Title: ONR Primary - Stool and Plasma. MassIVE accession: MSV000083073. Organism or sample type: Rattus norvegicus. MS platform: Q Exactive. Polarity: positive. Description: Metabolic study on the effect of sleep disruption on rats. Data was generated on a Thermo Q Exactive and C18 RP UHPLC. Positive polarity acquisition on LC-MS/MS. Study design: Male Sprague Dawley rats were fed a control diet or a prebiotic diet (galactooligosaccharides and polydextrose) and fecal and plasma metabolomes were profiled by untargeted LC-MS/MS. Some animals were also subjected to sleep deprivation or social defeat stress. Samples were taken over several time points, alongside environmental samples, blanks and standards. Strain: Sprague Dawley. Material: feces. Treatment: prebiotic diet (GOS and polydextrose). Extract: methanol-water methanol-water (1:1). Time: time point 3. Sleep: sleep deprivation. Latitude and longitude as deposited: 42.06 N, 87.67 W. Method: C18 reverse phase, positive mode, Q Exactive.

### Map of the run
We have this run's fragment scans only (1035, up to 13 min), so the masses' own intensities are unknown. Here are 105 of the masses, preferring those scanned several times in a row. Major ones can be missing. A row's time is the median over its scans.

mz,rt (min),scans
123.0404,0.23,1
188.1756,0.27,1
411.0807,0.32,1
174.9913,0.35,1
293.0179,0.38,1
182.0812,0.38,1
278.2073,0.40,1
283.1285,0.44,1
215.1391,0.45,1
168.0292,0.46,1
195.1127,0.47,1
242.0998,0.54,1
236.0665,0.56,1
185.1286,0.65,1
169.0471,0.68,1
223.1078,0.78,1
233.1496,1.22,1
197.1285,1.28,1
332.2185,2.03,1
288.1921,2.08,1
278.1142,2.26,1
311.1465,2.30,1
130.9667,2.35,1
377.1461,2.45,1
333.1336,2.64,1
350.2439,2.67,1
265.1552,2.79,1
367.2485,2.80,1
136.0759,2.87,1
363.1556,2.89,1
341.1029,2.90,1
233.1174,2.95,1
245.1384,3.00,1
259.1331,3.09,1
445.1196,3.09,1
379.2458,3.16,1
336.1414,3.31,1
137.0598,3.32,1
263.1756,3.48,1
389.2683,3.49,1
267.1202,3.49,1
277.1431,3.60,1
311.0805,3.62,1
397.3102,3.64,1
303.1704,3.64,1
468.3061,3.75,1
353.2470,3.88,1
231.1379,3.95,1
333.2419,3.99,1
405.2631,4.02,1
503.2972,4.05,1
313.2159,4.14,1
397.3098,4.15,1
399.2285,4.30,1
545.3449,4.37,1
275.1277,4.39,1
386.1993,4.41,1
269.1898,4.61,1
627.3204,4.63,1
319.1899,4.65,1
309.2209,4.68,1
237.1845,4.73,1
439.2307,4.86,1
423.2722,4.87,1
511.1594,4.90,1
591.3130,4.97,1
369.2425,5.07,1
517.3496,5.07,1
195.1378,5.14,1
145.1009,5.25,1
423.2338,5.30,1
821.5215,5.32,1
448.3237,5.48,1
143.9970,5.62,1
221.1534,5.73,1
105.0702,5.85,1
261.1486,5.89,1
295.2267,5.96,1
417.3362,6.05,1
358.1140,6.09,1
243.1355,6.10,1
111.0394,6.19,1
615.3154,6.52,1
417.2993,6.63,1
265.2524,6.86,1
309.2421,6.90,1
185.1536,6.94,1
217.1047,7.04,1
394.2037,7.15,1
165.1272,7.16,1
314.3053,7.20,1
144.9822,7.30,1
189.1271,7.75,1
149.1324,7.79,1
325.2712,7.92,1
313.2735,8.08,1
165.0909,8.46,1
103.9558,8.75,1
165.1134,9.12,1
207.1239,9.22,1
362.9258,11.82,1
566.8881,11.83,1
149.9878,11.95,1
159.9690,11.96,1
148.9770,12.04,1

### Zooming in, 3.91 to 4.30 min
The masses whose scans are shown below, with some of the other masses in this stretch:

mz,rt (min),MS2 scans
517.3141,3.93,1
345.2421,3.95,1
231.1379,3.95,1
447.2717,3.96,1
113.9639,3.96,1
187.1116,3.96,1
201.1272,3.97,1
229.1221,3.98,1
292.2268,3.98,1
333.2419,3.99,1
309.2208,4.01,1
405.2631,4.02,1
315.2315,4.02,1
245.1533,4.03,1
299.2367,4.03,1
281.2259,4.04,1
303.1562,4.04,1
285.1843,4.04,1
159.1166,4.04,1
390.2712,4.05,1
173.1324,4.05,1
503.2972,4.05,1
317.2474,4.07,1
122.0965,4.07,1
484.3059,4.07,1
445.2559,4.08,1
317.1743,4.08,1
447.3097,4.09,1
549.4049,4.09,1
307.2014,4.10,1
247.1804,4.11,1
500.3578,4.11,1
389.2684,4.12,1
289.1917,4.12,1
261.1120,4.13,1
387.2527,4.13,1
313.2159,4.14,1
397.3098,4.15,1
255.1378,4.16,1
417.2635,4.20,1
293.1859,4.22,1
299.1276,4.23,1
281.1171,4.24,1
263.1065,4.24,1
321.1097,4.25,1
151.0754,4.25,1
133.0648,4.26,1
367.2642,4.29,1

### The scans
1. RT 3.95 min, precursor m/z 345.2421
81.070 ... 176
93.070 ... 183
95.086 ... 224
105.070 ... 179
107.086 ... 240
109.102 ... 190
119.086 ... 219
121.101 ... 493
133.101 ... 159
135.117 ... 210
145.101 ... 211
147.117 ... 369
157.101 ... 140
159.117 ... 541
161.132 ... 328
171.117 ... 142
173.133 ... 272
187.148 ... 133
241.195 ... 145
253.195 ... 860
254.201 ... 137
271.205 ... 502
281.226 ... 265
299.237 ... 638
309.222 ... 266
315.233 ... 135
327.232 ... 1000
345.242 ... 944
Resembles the [M+H-H2O]+ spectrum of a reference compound (CC1(C(=O)O)CCCC2(C)C1CCC13CC(CCC21)C1(CO)OC31, m/z 317.2111); the precursor differs by +C2H4. (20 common, 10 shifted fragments) That gives C22H33O3+. Treat the relationship as a lead only.
Assigned peaks:
  81.070: C6H9+
  93.070: C7H9+
  95.086: C7H11+
  105.070: C8H9+
  107.086: C8H11+
  109.102: C8H13+
  119.086: C9H11+
  121.101: C9H13+
  133.101: C10H13+
  135.117: C10H15+
  145.101: C11H13+
  147.117: C11H15+
  157.101: C12H13+
  159.117: C12H15+
  161.132: C12H17+
  171.117: C13H15+
  173.133: C13H17+
  187.148: C14H19+
  241.195: C18H25+
  253.195: C19H25+
  271.205: C19H27O+
  281.226: C21H29+
  299.237: C21H31O+
  309.222: C22H29O+
  315.233: C21H31O2+
  327.232: C22H31O2+
  345.242: precursor

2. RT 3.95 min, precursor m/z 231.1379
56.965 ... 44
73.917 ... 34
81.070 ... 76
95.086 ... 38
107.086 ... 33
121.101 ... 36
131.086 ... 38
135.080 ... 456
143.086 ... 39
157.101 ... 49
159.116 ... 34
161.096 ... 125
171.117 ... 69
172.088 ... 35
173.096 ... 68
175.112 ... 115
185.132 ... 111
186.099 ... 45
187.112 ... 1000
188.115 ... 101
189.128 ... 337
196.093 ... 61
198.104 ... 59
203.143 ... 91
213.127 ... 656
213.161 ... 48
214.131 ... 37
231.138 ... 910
Composition C15H19O2+; not identified further.
Assigned peaks:
  81.070: C6H9+
  135.080: C9H11O+
  157.101: C12H13+
  161.096: C11H13O+
  171.117: C13H15+
  173.096: C12H13O+
  175.112: C12H15O+
  185.132: C14H17+
  187.112: C13H15O+
  189.128: C13H17O+
  203.143: C14H19O+
  213.127: C15H17O+
  231.138: precursor

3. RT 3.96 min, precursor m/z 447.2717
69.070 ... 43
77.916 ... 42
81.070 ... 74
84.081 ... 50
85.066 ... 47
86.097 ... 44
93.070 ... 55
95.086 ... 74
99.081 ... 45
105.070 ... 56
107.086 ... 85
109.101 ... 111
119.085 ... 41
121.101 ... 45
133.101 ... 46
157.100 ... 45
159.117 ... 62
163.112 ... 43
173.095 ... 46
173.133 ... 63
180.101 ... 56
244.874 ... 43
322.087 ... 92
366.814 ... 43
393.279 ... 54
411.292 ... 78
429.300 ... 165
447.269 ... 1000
By mass alone: 173.133 C13H17+, 163.112 C11H15O+, 159.117 C12H15+, 133.101 C10H13+, 121.101 C9H13+, 119.085 C9H11+, 109.101 C8H13+, 107.086 C8H11+, 105.070 C8H9+, 95.086 C7H11+, 93.070 C7H9+, 86.097 C5H12N+, 84.081 C5H10N+, 81.070 C6H9+, 69.070 C5H9+.

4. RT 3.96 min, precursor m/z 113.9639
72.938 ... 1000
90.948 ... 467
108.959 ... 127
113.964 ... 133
Reads as iron adduct ion (FeC2H4NO+).

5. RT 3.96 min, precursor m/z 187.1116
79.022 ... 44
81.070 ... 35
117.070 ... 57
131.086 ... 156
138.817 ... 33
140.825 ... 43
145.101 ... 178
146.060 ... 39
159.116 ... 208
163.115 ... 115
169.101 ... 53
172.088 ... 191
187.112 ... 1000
Composition C13H15O+; not identified further.
Assigned peaks:
  81.070: C6H9+
  117.070: C9H9+
  131.086: C10H11+
  145.101: C11H13+
  159.116: C12H15+
  169.101: C13H13+
  172.088: C12H12O+•
  187.112: precursor

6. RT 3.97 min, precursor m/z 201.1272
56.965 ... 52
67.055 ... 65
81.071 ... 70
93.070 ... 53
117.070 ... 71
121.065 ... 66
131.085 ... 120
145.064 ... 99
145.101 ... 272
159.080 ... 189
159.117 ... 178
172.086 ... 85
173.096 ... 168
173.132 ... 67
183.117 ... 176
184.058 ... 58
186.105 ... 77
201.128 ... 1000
Composition C14H17O+; not identified further.
Assigned peaks:
  67.055: C5H7+
  81.071: C6H9+
  93.070: C7H9+
  117.070: C9H9+
  121.065: C8H9O+
  131.085: C10H11+
  145.064: C10H9O+
  145.101: C11H13+
  159.080: C11H11O+
  159.117: C12H15+
  173.096: C12H13O+
  173.132: C13H17+
  183.117: C14H15+
  186.105: C13H14O+•
  201.128: precursor

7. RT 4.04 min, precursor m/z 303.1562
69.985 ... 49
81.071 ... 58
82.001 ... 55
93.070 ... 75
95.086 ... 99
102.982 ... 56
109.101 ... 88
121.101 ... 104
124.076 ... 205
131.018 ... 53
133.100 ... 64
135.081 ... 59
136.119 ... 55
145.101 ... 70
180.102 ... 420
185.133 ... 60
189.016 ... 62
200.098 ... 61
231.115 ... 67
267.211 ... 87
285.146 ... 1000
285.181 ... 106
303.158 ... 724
Neutral losses: H2O to 285.146. By mass alone: 145.101 C11H13+, 135.081 C9H11O+, 124.076 C7H10NO+, 121.101 C9H13+, 109.101 C8H13+, 95.086 C7H11+, 93.070 C7H9+.

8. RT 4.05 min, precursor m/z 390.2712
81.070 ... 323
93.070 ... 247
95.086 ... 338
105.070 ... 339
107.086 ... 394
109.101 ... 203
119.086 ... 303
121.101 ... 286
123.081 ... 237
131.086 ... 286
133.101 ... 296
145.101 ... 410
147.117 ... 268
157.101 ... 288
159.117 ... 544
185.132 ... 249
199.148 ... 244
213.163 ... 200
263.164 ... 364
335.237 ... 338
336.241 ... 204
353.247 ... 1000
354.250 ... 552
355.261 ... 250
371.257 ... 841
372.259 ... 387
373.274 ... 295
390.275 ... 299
Tentative composition C24H37O4+. Likely class: Steroids and steroid derivatives. The selected precursor is its M+1 isotope peak.

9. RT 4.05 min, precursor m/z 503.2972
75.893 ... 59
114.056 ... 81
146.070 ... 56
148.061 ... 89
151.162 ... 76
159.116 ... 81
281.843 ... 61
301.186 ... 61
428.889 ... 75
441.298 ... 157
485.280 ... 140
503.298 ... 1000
Composition C27H44NaO7+; not identified further. A better scan would help confirm this.

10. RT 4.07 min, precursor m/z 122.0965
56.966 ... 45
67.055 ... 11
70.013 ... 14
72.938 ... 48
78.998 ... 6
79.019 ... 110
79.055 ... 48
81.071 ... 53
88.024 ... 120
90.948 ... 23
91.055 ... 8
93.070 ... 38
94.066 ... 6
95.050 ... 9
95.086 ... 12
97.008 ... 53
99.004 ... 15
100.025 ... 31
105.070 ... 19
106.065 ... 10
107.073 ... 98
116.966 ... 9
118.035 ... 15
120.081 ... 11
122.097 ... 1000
Composition C8H12N+; not identified further.

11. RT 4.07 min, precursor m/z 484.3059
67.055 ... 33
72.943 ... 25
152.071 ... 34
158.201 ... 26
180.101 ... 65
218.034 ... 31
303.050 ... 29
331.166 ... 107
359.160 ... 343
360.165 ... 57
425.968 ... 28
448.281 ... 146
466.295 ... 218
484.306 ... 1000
Tentative composition C29H42NO5+. This ion alone may not settle the call.

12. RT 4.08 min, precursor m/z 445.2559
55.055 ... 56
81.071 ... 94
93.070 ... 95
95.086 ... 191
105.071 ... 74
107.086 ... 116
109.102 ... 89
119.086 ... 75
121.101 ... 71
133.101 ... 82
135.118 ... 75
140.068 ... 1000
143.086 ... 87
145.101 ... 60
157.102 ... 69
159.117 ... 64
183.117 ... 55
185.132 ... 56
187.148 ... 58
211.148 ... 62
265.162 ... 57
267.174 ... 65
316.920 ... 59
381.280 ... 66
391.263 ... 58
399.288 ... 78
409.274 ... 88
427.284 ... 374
By mass alone: 159.117 C12H15+, 157.102 C12H13+, 145.101 C11H13+, 143.086 C11H11+, 135.118 C10H15+, 133.101 C10H13+, 121.101 C9H13+, 119.086 C9H11+, 109.102 C8H13+, 107.086 C8H11+, 95.086 C7H11+, 93.070 C7H9+, 81.071 C6H9+, 55.055 C4H7+.

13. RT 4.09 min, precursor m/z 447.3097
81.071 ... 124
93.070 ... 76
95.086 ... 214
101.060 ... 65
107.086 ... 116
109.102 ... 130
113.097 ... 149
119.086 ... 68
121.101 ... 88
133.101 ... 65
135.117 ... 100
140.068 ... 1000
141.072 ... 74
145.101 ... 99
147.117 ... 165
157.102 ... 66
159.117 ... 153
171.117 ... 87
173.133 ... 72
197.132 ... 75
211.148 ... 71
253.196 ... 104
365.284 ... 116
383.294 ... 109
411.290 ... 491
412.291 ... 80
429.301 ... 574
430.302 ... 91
Composition C27H43O5+; not identified further.
Assigned peaks:
  81.071: C6H9+
  93.070: C7H9+
  95.086: C7H11+
  101.060: C5H9O2+
  107.086: C8H11+
  109.102: C8H13+
  113.097: C7H13O+
  119.086: C9H11+
  121.101: C9H13+
  133.101: C10H13+
  135.117: C10H15+
  145.101: C11H13+
  147.117: C11H15+
  157.102: C12H13+
  159.117: C12H15+
  171.117: C13H15+
  173.133: C13H17+
  197.132: C15H17+
  211.148: C16H19+
  253.196: C19H25+
  365.284: C26H37O+
  383.294: C26H39O2+
  411.290: C27H39O3+
  429.301: C27H41O4+

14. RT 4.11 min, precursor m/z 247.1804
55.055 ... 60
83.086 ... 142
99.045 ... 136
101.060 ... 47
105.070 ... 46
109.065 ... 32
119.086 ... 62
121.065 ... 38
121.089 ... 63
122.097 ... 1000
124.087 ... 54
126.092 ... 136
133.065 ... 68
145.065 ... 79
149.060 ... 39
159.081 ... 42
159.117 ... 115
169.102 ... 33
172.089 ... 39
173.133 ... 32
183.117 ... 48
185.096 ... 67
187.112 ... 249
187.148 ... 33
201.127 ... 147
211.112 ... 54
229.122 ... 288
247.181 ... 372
Composition C15H23N2O+; not identified further. A better scan would help confirm this.
Assigned peaks:
  55.055: C4H7+
  83.086: C6H11+
  105.070: C8H9+
  119.086: C9H11+
  122.097: C8H12N+
  126.092: C7H12NO+
  133.065: C9H9O+
  145.065: C10H9O+
  159.081: C11H11O+
  159.117: C12H15+
  183.117: C14H15+
  187.112: C13H15O+
  201.127: C14H17O+
  247.181: precursor

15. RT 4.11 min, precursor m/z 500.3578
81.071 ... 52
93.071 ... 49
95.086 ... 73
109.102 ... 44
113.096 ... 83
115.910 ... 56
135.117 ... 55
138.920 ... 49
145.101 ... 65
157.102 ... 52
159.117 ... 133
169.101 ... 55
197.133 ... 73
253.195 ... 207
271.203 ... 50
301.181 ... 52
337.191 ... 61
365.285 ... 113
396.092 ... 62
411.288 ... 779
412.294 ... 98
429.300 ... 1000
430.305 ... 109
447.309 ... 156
Tentatively CC(CCC(=O)C(O)C(O)CO)C1CCC2C3C(O)CC4CC(O)CCC4(C)C3CC(O)C12C or a related isomer (C27H46O7, [M+NH4]+). Likely class: Steroids and steroid derivatives.
Assigned peaks:
  81.071: C6H9+
  93.071: C7H9+
  95.086: C7H11+
  109.102: C8H13+
  113.096: C7H13O+
  135.117: C10H15+
  145.101: C11H13+
  157.102: C12H13+
  159.117: C12H15+
  169.101: C13H13+
  197.133: C15H17+
  253.195: C19H25+
  365.285: C26H37O+
  411.288: C27H39O3+
  429.300: C27H41O4+
  447.309: C27H43O5+

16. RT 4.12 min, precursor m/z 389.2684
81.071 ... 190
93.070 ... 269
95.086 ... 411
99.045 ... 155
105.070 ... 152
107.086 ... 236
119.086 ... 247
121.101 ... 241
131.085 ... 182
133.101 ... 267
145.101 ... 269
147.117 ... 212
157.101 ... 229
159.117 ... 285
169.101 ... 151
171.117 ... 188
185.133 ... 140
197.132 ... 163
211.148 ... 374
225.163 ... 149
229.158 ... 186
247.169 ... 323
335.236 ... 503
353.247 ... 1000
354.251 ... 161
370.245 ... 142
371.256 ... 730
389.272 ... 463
Ion C24H37O4+, likely [M+H-2H2O]+ of C24H40O6; structure open. Likely class: Steroids and steroid derivatives.
Structure candidates, most likely first:
  0.11 3beta,7alpha,12alpha-Trihydroxychol-5-en-24-oic Acid, CC(CCC(=O)O)C1CCC2C3C(O)C=C4CC(O)CCC4(C)C3CC(O)C12C as [M+H-H2O]+
  0.05 CC(CCC(=O)O)C1CCC2C3C(O)C(O)C4CC(O)CCC4(C)C3CC(O)C12C as [M+H-2H2O]+
  0.04 CC(CCC(=O)O)C1CCC2C3C(=O)C(O)C4CC(O)CCC4(C)C3CCC12C as [M+H-H2O]+
  0.80 something else
Assigned peaks:
  81.071: C6H9+
  93.070: C7H9+
  95.086: C7H11+
  99.045: C5H7O2+
  105.070: C8H9+
  107.086: C8H11+
  119.086: C9H11+
  121.101: C9H13+
  131.085: C10H11+
  133.101: C10H13+
  145.101: C11H13+
  147.117: C11H15+
  157.101: C12H13+
  159.117: C12H15+
  169.101: C13H13+
  171.117: C13H15+
  185.133: C14H17+
  197.132: C15H17+
  211.148: C16H19+
  229.158: C16H21O+
  247.169: C16H23O2+
  335.236: C24H31O+
  353.247: C24H33O2+
  389.272: precursor

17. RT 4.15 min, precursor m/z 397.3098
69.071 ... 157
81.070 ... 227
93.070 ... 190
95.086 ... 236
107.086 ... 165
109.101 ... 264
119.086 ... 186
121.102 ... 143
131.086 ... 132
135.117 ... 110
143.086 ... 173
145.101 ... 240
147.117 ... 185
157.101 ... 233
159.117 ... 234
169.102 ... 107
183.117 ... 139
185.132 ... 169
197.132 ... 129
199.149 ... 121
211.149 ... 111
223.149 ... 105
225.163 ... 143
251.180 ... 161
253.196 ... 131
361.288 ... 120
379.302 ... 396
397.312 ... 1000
Composition C27H41O2+; not identified further. Likely class: Steroids and steroid derivatives.
Structure candidates for C27H44O4 [M+H-2H2O]+, most likely first:
  0.07 CC(CCCC(C)(O)CO)C1CCC2C3=CC=C4CC(O)CC(O)C4(C)C3CCC21C
  0.06 Calcitetrol, C=C1C(=CC=C2CCCC3(C)C2CCC3C(C)CCC(O)C(C)(C)O)CC(O)CC1O
  0.87 something else
Assigned peaks:
  69.071: C5H9+
  81.070: C6H9+
  93.070: C7H9+
  95.086: C7H11+
  107.086: C8H11+
  109.101: C8H13+
  119.086: C9H11+
  121.102: C9H13+
  131.086: C10H11+
  135.117: C10H15+
  143.086: C11H11+
  145.101: C11H13+
  147.117: C11H15+
  157.101: C12H13+
  159.117: C12H15+
  169.102: C13H13+
  183.117: C14H15+
  185.132: C14H17+
  197.132: C15H17+
  199.149: C15H19+
  211.149: C16H19+
  223.149: C17H19+
  225.163: C17H21+
  251.180: C19H23+
  253.196: C19H25+
  361.288: C27H37+
  397.312: precursor

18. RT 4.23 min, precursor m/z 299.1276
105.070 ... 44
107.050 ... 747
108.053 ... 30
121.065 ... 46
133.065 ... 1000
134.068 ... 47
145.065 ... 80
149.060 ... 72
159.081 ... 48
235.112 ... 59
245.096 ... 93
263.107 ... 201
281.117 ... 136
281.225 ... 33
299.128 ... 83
[M+H]+, C18H18O4, O=C1OCC(Cc2cccc(O)c2)C1Cc1cccc(O)c1, Enterolactone [level 2]. Compound class: Furanoid lignans.
Assigned peaks:
  105.070: C8H9+
  107.050: C7H7O+
  121.065: C8H9O+
  133.065: C9H9O+
  145.065: C10H9O+
  149.060: C9H9O2+
  159.081: C11H11O+
  235.112: C17H15O+
  245.096: C18H13O+
  263.107: C18H15O2+
  281.117: C18H17O3+
  299.128: precursor

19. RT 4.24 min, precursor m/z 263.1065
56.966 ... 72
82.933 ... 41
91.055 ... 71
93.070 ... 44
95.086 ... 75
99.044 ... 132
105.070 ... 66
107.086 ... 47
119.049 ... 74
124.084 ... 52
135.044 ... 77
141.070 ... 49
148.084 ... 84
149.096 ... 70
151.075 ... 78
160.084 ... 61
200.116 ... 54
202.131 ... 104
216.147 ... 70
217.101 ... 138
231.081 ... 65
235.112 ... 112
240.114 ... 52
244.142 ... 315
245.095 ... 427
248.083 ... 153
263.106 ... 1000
Composition C18H15O2+; not identified further.

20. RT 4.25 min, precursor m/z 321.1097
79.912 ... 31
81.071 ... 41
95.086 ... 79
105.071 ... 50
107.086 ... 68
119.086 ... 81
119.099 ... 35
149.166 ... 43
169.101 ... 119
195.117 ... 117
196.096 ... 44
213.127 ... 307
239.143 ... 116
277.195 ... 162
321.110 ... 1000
Elutes with scan 18, and together they fit one molecule, C18H18O4, as [M+H]+ there and [M+Na]+ here. The ion is then C18H18NaO4+.
Structure candidates for C18H18O4 [M+Na]+, most likely first:
  0.35 metochalcone, COc1ccc(C=CC(=O)c2ccc(OC)cc2OC)cc1
  0.05 5,7-dimethoxy-8-methyl-2-phenyl-2,3-dihydrochromen-4-one, COc1cc(OC)c2c(c1C)OC(c1ccccc1)CC2=O
  0.60 something else
Assigned peaks:
  81.071: C6H9+
  95.086: C7H11+
  105.071: C8H9+
  107.086: C8H11+
  119.086: C9H11+
  169.101: C13H13+
  195.117: C15H15+
  213.127: C15H17O+
  321.110: precursor

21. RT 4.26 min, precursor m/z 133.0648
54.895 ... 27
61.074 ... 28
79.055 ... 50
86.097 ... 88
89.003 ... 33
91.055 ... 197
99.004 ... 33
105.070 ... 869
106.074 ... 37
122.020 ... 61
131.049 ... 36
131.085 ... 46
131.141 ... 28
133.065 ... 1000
Neutral losses: CO to 105.070, C2H2O to 91.055. By mass alone: 105.070 C8H9+, 91.055 C7H7+, 86.097 C5H12N+, 79.055 C6H7+.

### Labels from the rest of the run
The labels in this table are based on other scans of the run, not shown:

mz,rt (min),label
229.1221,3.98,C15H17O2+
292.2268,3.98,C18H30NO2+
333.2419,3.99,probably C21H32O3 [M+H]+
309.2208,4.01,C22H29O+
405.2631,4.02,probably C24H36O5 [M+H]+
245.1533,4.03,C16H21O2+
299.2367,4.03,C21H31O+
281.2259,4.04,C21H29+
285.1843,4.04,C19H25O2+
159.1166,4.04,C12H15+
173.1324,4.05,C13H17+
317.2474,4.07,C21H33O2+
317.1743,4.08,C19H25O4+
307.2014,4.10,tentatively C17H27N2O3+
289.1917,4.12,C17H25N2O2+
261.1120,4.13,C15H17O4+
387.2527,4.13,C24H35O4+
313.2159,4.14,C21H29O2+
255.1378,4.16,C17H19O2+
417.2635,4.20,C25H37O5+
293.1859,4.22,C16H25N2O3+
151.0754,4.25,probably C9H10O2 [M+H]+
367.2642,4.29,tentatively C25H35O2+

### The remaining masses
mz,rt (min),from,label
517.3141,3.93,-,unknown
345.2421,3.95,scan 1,C22H33O3+
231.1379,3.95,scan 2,C15H19O2+
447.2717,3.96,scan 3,unknown
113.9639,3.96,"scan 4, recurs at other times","probably an iron adduct ion (perhaps background, or a peak's tail)"
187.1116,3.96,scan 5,C13H15O+
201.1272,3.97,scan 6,C14H17O+
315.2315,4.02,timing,probably [M+H-H2O]+ of the molecule that gives 333.2419 (C21H32O3)
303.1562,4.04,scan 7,unknown
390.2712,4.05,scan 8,perhaps an isotope peak of C24H37O4+
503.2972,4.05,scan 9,probably C27H44NaO7+
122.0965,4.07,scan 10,probably C8H12N+
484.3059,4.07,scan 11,tentatively C29H42NO5+
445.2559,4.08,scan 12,unknown
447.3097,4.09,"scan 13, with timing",probably [M+H-2H2O]+ of the molecule that gives 500.3578 (C27H46O7)
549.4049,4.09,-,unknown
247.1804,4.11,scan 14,probably C15H23N2O+
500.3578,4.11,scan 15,"tentatively CC(CCC(=O)C(O)C(O)CO)C1CCC2C3C(O)CC4CC(O)CCC4(C)C3CC(O)C12C or an isomer, C27H46O7 [M+NH4]+"
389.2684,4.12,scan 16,probably C24H40O6 [M+H-2H2O]+
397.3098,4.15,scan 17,C27H41O2+
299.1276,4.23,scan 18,"putatively Enterolactone, C18H18O4 [M+H]+"
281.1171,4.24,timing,probably [M+H-H2O]+ of the molecule that gives 299.1276 (putatively Enterolactone)
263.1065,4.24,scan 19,probably C18H15O2+
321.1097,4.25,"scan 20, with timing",probably [M+Na]+ of the molecule that gives 299.1276 (putatively Enterolactone)
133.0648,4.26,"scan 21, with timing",probably [M+H-H2O]+ of the molecule that gives 151.0754 (C9H10O2)

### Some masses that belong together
- At 3.99 min, 2 masses probably come from one molecule, C21H32O3: 333.2419 [M+H]+ and 315.2315 [M+H-H2O]+.
- At 4.11 min, 2 masses probably come from one molecule, tentatively CC(CCC(=O)C(O)C(O)CO)C1CCC2C3C(O)CC4CC(O)CCC4(C)C3CC(O)C12C or an isomer (C27H46O7): 500.3578 [M+NH4]+ and 447.3097 [M+H-2H2O]+.
- At 4.23 min, 3 masses probably come from one molecule, putatively Enterolactone (C18H18O4): 299.1276 [M+H]+, 321.1097 [M+Na]+ and 281.1171 [M+H-H2O]+.
- At 4.25 min, 2 masses probably come from one molecule, C9H10O2: 151.0754 [M+H]+ and 133.0648 [M+H-H2O]+.